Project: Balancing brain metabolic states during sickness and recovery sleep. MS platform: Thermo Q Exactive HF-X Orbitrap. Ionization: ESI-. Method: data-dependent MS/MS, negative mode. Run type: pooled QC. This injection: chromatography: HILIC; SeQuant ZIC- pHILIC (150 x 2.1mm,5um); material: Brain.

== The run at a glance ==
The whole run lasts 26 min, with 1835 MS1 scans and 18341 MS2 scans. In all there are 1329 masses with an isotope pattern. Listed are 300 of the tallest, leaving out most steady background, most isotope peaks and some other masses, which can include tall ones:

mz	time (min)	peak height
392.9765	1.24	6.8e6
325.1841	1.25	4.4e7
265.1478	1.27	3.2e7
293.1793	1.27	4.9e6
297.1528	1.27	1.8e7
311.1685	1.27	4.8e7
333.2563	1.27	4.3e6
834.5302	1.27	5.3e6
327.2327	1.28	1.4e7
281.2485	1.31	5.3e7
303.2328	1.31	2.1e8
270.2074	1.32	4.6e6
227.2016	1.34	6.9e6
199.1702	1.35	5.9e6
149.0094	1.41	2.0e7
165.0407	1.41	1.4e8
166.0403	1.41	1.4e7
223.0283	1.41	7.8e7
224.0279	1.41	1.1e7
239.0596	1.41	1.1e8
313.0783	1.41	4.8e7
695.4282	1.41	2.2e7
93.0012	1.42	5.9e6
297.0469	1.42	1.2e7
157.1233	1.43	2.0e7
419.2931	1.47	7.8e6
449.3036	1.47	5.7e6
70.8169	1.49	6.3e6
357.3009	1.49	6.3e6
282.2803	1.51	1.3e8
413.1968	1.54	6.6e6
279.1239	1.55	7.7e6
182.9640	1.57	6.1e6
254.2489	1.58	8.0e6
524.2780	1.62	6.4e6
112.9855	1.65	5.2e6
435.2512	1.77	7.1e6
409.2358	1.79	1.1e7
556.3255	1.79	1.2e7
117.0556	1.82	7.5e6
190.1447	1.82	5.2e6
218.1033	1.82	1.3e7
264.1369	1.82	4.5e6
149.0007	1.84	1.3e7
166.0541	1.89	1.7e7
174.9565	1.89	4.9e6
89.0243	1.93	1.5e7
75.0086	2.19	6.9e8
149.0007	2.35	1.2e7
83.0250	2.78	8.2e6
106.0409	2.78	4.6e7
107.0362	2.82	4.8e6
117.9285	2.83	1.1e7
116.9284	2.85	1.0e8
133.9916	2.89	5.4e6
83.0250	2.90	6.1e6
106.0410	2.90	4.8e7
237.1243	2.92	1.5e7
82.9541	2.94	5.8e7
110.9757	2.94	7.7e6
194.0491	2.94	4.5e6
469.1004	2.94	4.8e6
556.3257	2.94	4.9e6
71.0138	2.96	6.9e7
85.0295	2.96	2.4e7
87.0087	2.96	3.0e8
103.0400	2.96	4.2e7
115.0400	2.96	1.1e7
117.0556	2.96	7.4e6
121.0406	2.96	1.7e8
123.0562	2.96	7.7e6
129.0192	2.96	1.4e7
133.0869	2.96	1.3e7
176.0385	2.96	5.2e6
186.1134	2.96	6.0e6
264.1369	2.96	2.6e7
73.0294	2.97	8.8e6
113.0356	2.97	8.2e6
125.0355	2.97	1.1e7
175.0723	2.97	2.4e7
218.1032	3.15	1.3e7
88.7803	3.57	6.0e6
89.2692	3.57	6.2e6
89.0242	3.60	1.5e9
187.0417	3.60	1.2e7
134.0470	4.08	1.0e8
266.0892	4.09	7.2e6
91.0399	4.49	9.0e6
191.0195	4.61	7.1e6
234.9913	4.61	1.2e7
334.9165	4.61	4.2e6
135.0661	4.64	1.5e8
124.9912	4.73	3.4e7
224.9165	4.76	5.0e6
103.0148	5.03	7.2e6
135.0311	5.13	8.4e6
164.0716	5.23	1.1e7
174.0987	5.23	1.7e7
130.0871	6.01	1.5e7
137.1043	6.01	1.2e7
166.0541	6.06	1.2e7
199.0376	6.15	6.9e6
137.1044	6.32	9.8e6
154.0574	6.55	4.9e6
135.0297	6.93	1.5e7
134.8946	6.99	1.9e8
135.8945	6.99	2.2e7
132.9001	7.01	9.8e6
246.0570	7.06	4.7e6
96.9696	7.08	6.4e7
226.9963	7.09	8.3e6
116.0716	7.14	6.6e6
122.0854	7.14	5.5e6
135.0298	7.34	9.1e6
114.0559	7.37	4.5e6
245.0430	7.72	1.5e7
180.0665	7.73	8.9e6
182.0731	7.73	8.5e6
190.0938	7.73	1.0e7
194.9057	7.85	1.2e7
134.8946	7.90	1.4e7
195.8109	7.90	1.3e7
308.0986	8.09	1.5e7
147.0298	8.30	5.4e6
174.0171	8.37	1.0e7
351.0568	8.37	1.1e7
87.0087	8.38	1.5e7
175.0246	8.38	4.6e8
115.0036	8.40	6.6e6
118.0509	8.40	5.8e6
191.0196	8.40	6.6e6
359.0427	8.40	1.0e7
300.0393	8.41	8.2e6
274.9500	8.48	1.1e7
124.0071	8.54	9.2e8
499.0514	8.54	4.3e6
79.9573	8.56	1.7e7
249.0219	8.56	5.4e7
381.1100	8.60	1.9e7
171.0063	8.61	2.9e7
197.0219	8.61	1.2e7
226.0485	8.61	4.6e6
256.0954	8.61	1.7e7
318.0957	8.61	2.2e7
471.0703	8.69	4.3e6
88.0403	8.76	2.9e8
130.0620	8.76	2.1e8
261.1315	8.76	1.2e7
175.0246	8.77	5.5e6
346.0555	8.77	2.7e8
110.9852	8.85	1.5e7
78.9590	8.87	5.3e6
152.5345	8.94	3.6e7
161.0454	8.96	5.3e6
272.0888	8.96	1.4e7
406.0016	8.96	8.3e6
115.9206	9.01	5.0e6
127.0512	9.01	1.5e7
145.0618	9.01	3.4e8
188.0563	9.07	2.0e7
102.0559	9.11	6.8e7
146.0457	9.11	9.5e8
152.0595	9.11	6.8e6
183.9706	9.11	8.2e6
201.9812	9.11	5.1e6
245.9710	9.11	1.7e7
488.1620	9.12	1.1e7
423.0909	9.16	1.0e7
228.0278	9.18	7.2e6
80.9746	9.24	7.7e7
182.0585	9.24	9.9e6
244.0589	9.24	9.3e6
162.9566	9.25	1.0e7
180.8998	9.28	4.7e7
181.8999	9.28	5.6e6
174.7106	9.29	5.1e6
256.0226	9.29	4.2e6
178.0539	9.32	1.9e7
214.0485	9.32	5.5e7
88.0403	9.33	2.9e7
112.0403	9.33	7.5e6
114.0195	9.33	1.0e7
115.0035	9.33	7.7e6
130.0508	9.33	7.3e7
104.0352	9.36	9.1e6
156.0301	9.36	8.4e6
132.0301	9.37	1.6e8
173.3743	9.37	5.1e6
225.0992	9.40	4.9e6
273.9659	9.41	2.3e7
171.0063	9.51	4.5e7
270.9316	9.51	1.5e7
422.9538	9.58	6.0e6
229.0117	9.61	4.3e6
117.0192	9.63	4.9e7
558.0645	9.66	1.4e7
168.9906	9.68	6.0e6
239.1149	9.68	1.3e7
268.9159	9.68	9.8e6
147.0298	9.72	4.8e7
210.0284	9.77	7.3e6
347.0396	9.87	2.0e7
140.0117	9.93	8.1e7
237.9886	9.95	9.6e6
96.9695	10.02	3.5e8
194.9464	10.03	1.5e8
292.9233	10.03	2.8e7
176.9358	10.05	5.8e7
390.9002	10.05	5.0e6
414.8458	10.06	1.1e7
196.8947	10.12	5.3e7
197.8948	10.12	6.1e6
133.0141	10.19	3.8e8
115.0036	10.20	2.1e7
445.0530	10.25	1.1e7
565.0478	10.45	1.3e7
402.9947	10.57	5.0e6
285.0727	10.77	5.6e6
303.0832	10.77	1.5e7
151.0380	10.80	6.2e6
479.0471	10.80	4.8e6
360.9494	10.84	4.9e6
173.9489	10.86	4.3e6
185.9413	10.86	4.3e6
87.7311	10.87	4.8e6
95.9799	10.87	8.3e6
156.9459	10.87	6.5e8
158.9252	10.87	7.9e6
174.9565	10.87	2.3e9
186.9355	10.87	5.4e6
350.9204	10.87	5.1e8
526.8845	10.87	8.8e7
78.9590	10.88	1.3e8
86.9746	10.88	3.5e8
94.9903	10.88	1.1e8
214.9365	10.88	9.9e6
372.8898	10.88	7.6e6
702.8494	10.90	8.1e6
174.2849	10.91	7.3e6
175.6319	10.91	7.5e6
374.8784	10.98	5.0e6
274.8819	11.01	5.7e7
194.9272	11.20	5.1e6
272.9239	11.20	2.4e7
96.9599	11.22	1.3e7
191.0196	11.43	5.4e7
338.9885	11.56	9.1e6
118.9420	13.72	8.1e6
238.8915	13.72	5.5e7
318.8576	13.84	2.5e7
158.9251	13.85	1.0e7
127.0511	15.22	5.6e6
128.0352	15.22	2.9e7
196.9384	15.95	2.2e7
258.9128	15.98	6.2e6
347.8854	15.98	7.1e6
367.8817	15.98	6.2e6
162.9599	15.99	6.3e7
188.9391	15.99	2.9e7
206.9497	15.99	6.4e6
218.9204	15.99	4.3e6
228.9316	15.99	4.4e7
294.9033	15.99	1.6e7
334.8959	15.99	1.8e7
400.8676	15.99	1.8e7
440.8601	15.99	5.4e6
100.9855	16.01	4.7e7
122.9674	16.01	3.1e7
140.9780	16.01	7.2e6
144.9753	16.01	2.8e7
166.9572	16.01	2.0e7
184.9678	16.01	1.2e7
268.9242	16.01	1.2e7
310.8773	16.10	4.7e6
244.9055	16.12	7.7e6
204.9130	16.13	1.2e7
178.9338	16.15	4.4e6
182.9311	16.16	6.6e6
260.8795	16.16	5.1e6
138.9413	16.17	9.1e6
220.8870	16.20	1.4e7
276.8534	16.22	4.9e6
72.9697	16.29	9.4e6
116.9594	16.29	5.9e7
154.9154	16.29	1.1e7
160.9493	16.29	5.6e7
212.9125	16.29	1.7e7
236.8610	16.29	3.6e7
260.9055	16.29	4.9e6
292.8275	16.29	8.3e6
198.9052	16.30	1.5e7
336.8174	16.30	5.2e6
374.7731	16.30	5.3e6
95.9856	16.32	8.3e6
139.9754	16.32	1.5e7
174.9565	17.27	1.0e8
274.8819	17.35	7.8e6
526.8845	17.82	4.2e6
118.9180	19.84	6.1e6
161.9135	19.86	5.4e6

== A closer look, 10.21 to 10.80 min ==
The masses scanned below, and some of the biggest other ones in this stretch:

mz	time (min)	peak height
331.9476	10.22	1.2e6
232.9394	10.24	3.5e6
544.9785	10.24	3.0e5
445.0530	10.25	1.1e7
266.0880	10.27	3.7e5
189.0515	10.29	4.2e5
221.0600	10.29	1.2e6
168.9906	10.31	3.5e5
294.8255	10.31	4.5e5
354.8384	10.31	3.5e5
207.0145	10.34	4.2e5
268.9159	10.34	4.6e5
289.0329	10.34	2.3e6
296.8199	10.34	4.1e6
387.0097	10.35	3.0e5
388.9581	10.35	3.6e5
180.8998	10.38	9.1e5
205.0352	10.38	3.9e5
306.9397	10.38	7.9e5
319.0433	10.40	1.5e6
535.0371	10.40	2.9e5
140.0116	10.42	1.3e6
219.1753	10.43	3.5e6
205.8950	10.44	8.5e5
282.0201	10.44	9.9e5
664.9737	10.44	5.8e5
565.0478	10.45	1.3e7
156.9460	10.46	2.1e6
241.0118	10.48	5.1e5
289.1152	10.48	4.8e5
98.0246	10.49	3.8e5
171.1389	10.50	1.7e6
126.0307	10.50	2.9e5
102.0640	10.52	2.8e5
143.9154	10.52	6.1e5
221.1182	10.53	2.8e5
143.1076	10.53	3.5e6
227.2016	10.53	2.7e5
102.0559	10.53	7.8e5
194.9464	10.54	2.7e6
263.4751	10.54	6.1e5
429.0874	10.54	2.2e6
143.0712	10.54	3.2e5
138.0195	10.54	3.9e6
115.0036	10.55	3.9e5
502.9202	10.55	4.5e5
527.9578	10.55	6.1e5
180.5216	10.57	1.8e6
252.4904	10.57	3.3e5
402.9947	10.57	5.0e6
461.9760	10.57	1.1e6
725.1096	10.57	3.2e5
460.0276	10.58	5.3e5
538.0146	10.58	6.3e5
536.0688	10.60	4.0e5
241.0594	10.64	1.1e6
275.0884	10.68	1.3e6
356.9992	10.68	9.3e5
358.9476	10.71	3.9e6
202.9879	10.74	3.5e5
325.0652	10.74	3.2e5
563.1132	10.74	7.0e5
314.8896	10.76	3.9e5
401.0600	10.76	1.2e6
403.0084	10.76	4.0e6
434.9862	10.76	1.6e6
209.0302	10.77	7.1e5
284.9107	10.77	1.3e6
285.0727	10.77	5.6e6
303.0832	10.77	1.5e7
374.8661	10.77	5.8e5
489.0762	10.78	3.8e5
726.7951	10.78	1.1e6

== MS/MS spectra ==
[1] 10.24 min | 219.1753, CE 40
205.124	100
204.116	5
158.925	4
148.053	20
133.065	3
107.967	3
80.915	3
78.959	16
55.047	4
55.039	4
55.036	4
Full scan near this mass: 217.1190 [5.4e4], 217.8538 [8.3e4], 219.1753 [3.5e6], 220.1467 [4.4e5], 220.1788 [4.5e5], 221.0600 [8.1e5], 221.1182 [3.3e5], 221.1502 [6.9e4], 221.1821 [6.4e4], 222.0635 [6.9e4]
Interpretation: Tentative composition C15H23O-. Some main peaks are unassigned, so the spectrum may be mixed.

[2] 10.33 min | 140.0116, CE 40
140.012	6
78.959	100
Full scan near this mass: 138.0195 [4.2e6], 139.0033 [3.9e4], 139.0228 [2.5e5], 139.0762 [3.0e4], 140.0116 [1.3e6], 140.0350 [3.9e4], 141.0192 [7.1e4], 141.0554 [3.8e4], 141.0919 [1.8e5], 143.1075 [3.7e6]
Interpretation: [M-H]- of C2H8NO4P: Ethanolamine phosphate, NCCOP(=O)(O)O. Confidence 0.90. Likely class: Organic phosphoric acids and derivatives.
Peak formulas, by exact mass: m/z 140.012 C2H7NO4P- precursor; m/z 78.959 O3P- metaphosphate
Structure candidates for C2H8NO4P [M-H]-, most likely first: Ethanolamine phosphate, NCCOP(=O)(O)O 90%; other 10%

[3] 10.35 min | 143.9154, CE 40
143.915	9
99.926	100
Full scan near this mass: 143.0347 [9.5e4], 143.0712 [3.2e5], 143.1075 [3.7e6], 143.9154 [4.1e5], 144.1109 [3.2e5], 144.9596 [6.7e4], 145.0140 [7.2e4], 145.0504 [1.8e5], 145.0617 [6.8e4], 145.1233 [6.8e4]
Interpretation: Likely inorganic or metal-containing ion. Confidence 0.65.

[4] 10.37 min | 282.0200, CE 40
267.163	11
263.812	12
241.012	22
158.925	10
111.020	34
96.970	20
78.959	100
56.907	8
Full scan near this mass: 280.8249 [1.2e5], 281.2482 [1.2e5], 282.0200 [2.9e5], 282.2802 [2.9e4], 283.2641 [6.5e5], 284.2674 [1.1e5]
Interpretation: Likely inorganic or metal-containing ion. Confidence 0.65.

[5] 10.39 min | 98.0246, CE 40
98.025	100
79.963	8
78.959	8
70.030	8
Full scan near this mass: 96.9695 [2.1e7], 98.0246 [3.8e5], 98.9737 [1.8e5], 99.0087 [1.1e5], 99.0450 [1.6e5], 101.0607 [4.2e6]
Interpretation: Ion formula C4H4NO2-; adduct and structure open.

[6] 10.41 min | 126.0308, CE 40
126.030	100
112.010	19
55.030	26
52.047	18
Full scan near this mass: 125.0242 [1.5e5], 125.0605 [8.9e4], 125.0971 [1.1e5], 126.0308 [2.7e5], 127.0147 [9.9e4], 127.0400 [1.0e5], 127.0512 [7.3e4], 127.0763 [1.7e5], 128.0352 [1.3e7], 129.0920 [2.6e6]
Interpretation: Likely formula C4H5N3O2 ([M-H]-, ion C4H4N3O2-).

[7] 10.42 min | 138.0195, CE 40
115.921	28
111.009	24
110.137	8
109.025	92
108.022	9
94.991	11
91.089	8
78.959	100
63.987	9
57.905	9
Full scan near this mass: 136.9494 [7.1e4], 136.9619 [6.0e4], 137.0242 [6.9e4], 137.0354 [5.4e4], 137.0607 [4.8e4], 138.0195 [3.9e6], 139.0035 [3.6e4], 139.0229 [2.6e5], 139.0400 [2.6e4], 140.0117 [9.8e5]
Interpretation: Ion formula C6H4NO3-; adduct and structure open. Another ion of the same compound would help confirm this. Some main peaks are unassigned, so the spectrum may be mixed.

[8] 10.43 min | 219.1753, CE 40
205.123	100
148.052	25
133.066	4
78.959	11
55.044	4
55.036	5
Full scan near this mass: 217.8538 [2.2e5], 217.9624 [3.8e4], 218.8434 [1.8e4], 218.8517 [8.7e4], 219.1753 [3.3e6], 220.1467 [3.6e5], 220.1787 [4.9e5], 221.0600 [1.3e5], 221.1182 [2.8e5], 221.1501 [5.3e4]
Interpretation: Tentative composition C15H23O-. Some main peaks are unassigned, so the spectrum may be mixed.

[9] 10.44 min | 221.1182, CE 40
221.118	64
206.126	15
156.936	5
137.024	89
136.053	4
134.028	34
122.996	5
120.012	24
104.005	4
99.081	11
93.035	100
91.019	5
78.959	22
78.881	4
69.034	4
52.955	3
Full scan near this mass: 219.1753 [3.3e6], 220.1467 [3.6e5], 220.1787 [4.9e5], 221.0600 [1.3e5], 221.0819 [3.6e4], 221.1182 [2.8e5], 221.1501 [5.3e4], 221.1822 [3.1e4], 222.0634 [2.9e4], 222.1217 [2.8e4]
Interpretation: Likely formula C13H18O3 ([M-H]-, ion C13H17O3-). This scan alone may not settle the call. Confidence 0.92. The spectrum may be mixed.
Peak formulas, by exact mass: m/z 221.118 C13H17O3- precursor; m/z 137.024 C7H5O3- (loss of C6H12); m/z 99.081 C6H11O-; m/z 93.035 C6H5O-
Structure candidates for C13H18O3 [M-H]-, most likely first: Hexyl salicylate, CCCCCCOC(=O)c1ccccc1O 44%; 2-methylpentyl 2-hydroxybenzoate, CCCC(C)COC(=O)c1ccccc1O 7%; hexan-2-yl 2-hydroxybenzoate, CCCCC(C)OC(=O)c1ccccc1O 6%; 3-methylpentan-2-yl 2-hydroxybenzoate, CCC(C)C(C)OC(=O)c1ccccc1O 4%; 2,3-dimethylbutyl 2-hydroxybenzoate, CC(C)C(C)COC(=O)c1ccccc1O 3%; other 36%

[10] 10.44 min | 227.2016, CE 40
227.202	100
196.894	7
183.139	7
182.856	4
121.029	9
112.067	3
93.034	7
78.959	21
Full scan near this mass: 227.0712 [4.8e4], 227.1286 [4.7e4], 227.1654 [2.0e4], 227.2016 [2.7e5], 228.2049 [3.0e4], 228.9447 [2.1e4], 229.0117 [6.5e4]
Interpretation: Tentative composition C14H27O2-.

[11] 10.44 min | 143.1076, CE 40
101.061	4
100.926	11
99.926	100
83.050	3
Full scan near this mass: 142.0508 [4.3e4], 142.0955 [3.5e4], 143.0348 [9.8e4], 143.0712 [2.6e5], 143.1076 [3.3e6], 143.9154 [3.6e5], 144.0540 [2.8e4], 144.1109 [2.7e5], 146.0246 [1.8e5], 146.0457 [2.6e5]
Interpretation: Likely formula C8H16O2 ([M-H]-, ion C8H15O2-). Some main peaks are unassigned, so the spectrum may be mixed.

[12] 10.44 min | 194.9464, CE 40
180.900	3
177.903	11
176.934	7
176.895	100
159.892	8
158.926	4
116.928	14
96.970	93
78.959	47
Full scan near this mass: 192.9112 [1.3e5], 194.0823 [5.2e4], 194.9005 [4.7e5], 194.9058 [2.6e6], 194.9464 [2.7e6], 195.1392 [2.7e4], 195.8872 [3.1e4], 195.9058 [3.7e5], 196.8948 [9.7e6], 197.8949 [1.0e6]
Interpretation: Likely inorganic or metal-containing ion. Confidence 0.80. The spectrum may be mixed.

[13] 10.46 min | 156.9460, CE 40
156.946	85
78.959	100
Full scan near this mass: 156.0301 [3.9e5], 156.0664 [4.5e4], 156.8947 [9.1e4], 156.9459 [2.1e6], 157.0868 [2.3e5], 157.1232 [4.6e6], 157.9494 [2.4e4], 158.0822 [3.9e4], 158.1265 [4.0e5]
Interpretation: Likely inorganic or metal-containing ion. Confidence 0.80. The spectrum may be mixed.

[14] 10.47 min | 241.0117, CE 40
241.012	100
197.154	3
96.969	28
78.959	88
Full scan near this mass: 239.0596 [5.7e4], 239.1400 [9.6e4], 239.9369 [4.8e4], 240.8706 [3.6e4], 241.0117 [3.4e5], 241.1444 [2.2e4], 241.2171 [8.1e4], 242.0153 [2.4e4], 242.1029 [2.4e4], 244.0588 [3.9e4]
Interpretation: Ion formula C6H10O8P-; adduct and structure open. Possibly formed in the source. Confidence 0.99.
Peak formulas, by exact mass: m/z 241.012 C6H10O8P- precursor; m/z 96.969 H2O4P-; m/z 78.959 O3P-

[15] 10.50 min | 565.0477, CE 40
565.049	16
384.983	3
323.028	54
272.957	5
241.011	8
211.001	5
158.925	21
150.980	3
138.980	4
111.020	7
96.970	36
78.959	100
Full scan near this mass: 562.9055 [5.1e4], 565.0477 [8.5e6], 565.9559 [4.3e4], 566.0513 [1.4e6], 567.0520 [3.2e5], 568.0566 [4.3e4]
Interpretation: Putatively Uridine diphosphate glucose (C15H24N2O17P2, [M-H]-): O=c1ccn(C2OC(COP(=O)(O)OP(=O)(O)OC3OC(CO)C(O)C(O)C3O)C(O)C2O)c(=O)[nH]1 Isomers are not excluded.
Peak formulas, by exact mass: m/z 565.049 C15H23N2O17P2- precursor; m/z 384.983 C9H11N2O11P2-; m/z 323.028 C9H12N2O9P-; m/z 272.957 C5H7O9P2-; m/z 241.011 C6H10O8P-; m/z 211.001 C5H8O7P-; m/z 150.980 C3H4O5P-; m/z 138.980 C2H4O5P-; m/z 111.020 C4H3N2O2-; m/z 96.970 H2O4P-; m/z 78.959 O3P-

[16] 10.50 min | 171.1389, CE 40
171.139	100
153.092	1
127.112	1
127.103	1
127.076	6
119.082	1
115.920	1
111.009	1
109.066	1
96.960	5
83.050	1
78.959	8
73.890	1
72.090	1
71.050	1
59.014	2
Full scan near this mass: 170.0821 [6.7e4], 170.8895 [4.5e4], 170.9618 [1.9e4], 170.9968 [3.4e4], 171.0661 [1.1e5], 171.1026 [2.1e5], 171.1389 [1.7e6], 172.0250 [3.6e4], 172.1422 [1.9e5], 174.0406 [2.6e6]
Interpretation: Likely formula C10H20O2 ([M-H]-, ion C10H19O2-).

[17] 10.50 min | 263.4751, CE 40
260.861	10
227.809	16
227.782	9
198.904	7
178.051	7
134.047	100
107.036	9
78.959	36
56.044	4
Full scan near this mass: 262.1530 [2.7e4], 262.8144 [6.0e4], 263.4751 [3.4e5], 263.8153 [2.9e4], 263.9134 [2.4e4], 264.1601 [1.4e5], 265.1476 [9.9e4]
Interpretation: Unassigned.

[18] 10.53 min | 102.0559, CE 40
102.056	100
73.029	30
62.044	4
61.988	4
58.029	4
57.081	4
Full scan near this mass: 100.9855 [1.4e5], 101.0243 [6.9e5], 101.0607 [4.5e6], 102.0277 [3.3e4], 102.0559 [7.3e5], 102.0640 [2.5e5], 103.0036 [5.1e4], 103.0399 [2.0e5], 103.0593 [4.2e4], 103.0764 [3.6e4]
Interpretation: Ranked ion formulas (unconfirmed): C4H8NO2- 0.58. Under C4H8NO2-: assigned ions: 73.029 C3H5O2-, 58.029 C2H4NO-.

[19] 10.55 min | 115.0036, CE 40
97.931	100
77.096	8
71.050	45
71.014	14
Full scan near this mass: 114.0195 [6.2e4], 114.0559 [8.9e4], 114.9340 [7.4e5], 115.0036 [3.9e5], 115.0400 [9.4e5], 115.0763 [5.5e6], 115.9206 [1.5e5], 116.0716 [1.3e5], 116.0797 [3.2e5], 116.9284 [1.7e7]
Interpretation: Ion formula C4H3O4-; adduct and structure open. The spectrum may be mixed.

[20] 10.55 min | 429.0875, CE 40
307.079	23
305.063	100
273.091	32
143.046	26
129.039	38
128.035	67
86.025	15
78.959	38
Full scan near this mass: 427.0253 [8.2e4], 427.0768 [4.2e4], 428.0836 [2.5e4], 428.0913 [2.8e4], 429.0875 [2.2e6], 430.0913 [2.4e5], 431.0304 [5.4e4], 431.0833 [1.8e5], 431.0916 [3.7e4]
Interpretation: Fragments with one fitting formula: 143.046 C5H7N2O3-, 128.035 C5H6NO3-, 86.025 C3H4NO2-.

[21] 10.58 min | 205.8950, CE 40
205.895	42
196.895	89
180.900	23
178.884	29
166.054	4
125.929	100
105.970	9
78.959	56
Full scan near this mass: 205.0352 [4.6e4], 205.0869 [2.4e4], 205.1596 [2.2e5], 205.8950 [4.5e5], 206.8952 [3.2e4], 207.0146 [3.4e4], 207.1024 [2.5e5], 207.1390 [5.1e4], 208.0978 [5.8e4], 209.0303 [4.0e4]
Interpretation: Likely inorganic or metal-containing ion. Confidence 0.80.

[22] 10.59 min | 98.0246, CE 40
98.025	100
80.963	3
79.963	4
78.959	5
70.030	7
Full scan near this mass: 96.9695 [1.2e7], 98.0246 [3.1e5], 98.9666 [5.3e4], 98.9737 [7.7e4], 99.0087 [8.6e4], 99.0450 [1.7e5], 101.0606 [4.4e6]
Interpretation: Ion formula C4H4NO2-; adduct and structure open.

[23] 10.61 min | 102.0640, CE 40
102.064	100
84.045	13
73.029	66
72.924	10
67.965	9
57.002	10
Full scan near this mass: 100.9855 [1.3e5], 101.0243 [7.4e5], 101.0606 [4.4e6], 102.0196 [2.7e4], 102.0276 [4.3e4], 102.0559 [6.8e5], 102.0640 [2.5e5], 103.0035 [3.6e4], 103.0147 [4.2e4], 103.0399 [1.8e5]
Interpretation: No annotation. The spectrum may be mixed.

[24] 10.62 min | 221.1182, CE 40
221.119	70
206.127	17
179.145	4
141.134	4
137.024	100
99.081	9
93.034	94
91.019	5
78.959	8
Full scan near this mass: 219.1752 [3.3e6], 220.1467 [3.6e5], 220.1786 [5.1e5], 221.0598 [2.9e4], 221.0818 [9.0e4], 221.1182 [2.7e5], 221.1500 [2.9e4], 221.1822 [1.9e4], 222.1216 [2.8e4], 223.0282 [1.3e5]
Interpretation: Tentatively Hexyl salicylate, CCCCCCOC(=O)c1ccccc1O or a related isomer (C13H18O3, [M-H]-). Confidence 0.51. Likely class: Benzene and substituted derivatives.
Peak formulas, by exact mass: m/z 221.119 C13H17O3- precursor; m/z 137.024 C7H5O3- (loss of C6H12); m/z 99.081 C6H11O-; m/z 93.034 C6H5O-
Structure candidates for C13H18O3 [M-H]-, most likely first: Hexyl salicylate, CCCCCCOC(=O)c1ccccc1O 39%; other 61%

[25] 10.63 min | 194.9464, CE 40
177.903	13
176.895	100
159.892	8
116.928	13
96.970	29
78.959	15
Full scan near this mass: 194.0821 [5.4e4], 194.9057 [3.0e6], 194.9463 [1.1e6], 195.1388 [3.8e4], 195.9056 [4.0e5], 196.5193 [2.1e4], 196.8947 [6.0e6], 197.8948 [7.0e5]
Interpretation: Likely inorganic or metal-containing ion. Confidence 0.80. The spectrum may be mixed.

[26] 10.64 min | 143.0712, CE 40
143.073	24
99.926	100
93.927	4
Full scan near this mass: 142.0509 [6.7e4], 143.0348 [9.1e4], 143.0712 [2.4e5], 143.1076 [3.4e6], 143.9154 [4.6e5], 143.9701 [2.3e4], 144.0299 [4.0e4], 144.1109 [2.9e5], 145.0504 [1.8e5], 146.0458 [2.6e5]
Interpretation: Ion formula C7H11O3-; adduct and structure open. This scan alone may not settle the call. The spectrum may be mixed.

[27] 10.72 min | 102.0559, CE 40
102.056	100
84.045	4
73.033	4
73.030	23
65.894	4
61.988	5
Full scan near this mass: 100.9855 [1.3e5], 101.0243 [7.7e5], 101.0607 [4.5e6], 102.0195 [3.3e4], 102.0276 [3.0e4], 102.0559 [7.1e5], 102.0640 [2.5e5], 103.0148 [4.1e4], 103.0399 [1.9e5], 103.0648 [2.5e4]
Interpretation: Ranked ion formulas (unconfirmed): C4H8NO2- 0.88. Under C4H8NO2-: fragments: 84.045 C4H6NO-, 73.030 C3H5O2-. Losses from the precursor: H2O to 84.045.

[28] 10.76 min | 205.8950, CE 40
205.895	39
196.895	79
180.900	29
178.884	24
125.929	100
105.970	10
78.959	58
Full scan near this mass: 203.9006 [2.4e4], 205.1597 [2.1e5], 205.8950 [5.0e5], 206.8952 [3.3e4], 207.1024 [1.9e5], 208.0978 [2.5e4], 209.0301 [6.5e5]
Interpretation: Likely inorganic or metal-containing ion. Confidence 0.80.

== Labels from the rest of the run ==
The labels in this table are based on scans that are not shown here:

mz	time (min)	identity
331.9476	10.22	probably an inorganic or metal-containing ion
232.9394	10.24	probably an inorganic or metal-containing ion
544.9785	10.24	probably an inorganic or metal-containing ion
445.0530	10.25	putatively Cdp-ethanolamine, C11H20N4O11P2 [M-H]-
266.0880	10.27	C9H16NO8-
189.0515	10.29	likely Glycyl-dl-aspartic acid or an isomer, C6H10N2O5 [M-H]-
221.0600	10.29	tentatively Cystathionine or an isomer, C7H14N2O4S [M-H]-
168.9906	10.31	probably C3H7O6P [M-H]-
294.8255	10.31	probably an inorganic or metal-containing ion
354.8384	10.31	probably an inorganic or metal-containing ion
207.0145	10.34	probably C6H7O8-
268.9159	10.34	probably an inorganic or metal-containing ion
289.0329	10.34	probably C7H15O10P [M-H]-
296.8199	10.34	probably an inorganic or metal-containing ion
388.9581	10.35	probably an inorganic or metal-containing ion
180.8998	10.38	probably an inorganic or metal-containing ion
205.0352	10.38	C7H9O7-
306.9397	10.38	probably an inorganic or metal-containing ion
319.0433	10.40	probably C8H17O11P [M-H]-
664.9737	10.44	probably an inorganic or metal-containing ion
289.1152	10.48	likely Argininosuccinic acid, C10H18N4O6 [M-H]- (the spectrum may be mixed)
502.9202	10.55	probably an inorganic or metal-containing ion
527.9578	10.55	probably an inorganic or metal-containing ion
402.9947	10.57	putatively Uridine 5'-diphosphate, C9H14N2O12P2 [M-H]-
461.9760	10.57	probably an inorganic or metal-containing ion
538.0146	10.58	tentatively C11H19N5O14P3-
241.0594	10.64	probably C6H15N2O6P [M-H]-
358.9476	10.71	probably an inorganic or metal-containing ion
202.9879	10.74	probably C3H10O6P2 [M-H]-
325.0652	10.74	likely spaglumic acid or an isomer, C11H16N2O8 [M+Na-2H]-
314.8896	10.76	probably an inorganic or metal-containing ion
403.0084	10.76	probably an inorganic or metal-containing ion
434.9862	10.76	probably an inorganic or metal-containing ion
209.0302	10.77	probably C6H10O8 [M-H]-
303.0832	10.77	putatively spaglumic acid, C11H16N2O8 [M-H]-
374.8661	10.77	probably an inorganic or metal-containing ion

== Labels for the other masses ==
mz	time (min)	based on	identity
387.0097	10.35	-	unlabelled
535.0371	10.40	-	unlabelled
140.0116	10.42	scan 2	Ethanolamine phosphate, C2H8NO4P [M-H]-
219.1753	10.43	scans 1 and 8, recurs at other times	tentatively C15H23O- (the spectrum may be mixed) (perhaps background, or a peak's tail)
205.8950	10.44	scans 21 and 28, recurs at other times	probably an inorganic or metal-containing ion (perhaps background, or a peak's tail)
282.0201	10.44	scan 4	probably an inorganic or metal-containing ion
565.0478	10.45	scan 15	putatively Uridine diphosphate glucose or an isomer, C15H24N2O17P2 [M-H]-
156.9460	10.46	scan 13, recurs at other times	probably an inorganic or metal-containing ion (perhaps background, or a peak's tail)
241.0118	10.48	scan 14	C6H10O8P-
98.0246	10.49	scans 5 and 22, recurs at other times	probably C4H4NO2- (perhaps background, or a peak's tail)
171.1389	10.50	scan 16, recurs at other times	probably C10H20O2 [M-H]- (perhaps background, or a peak's tail)
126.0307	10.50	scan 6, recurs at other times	probably C4H5N3O2 [M-H]- (perhaps background, or a peak's tail)
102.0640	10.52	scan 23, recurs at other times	unlabelled (perhaps background, or a peak's tail)
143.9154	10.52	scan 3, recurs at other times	probably an inorganic or metal-containing ion (perhaps background, or a peak's tail)
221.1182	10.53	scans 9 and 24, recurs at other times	tentatively Hexyl salicylate or an isomer, C13H18O3 [M-H]- (perhaps background, or a peak's tail)
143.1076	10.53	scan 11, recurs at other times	probably C8H16O2 [M-H]- (the spectrum may be mixed) (perhaps background, or a peak's tail)
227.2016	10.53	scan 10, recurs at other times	tentatively C14H27O2- (perhaps background, or a peak's tail)
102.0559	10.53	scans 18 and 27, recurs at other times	unlabelled (perhaps background, or a peak's tail)
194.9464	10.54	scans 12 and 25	probably an inorganic or metal-containing ion
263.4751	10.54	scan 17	unlabelled
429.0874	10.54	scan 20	unlabelled
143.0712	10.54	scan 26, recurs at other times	probably C7H11O3- (the spectrum may be mixed) (perhaps background, or a peak's tail)
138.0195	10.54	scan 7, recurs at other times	probably C6H4NO3- (the spectrum may be mixed) (perhaps background, or a peak's tail)
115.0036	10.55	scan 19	probably C4H3O4- (the spectrum may be mixed)
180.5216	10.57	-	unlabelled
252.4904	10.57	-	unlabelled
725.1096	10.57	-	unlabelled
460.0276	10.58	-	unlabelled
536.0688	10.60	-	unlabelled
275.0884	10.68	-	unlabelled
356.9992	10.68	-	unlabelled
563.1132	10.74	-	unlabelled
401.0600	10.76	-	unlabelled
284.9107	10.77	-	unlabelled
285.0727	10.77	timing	probably [M-H-H2O]- of the molecule that gives 303.0832 (putatively spaglumic acid)
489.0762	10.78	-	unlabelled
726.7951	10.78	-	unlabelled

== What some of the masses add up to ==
- At 10.77 min, 2 masses probably come from one molecule, putatively spaglumic acid (C11H16N2O8): 303.0832 [M-H]- and 285.0727 [M-H-H2O]-.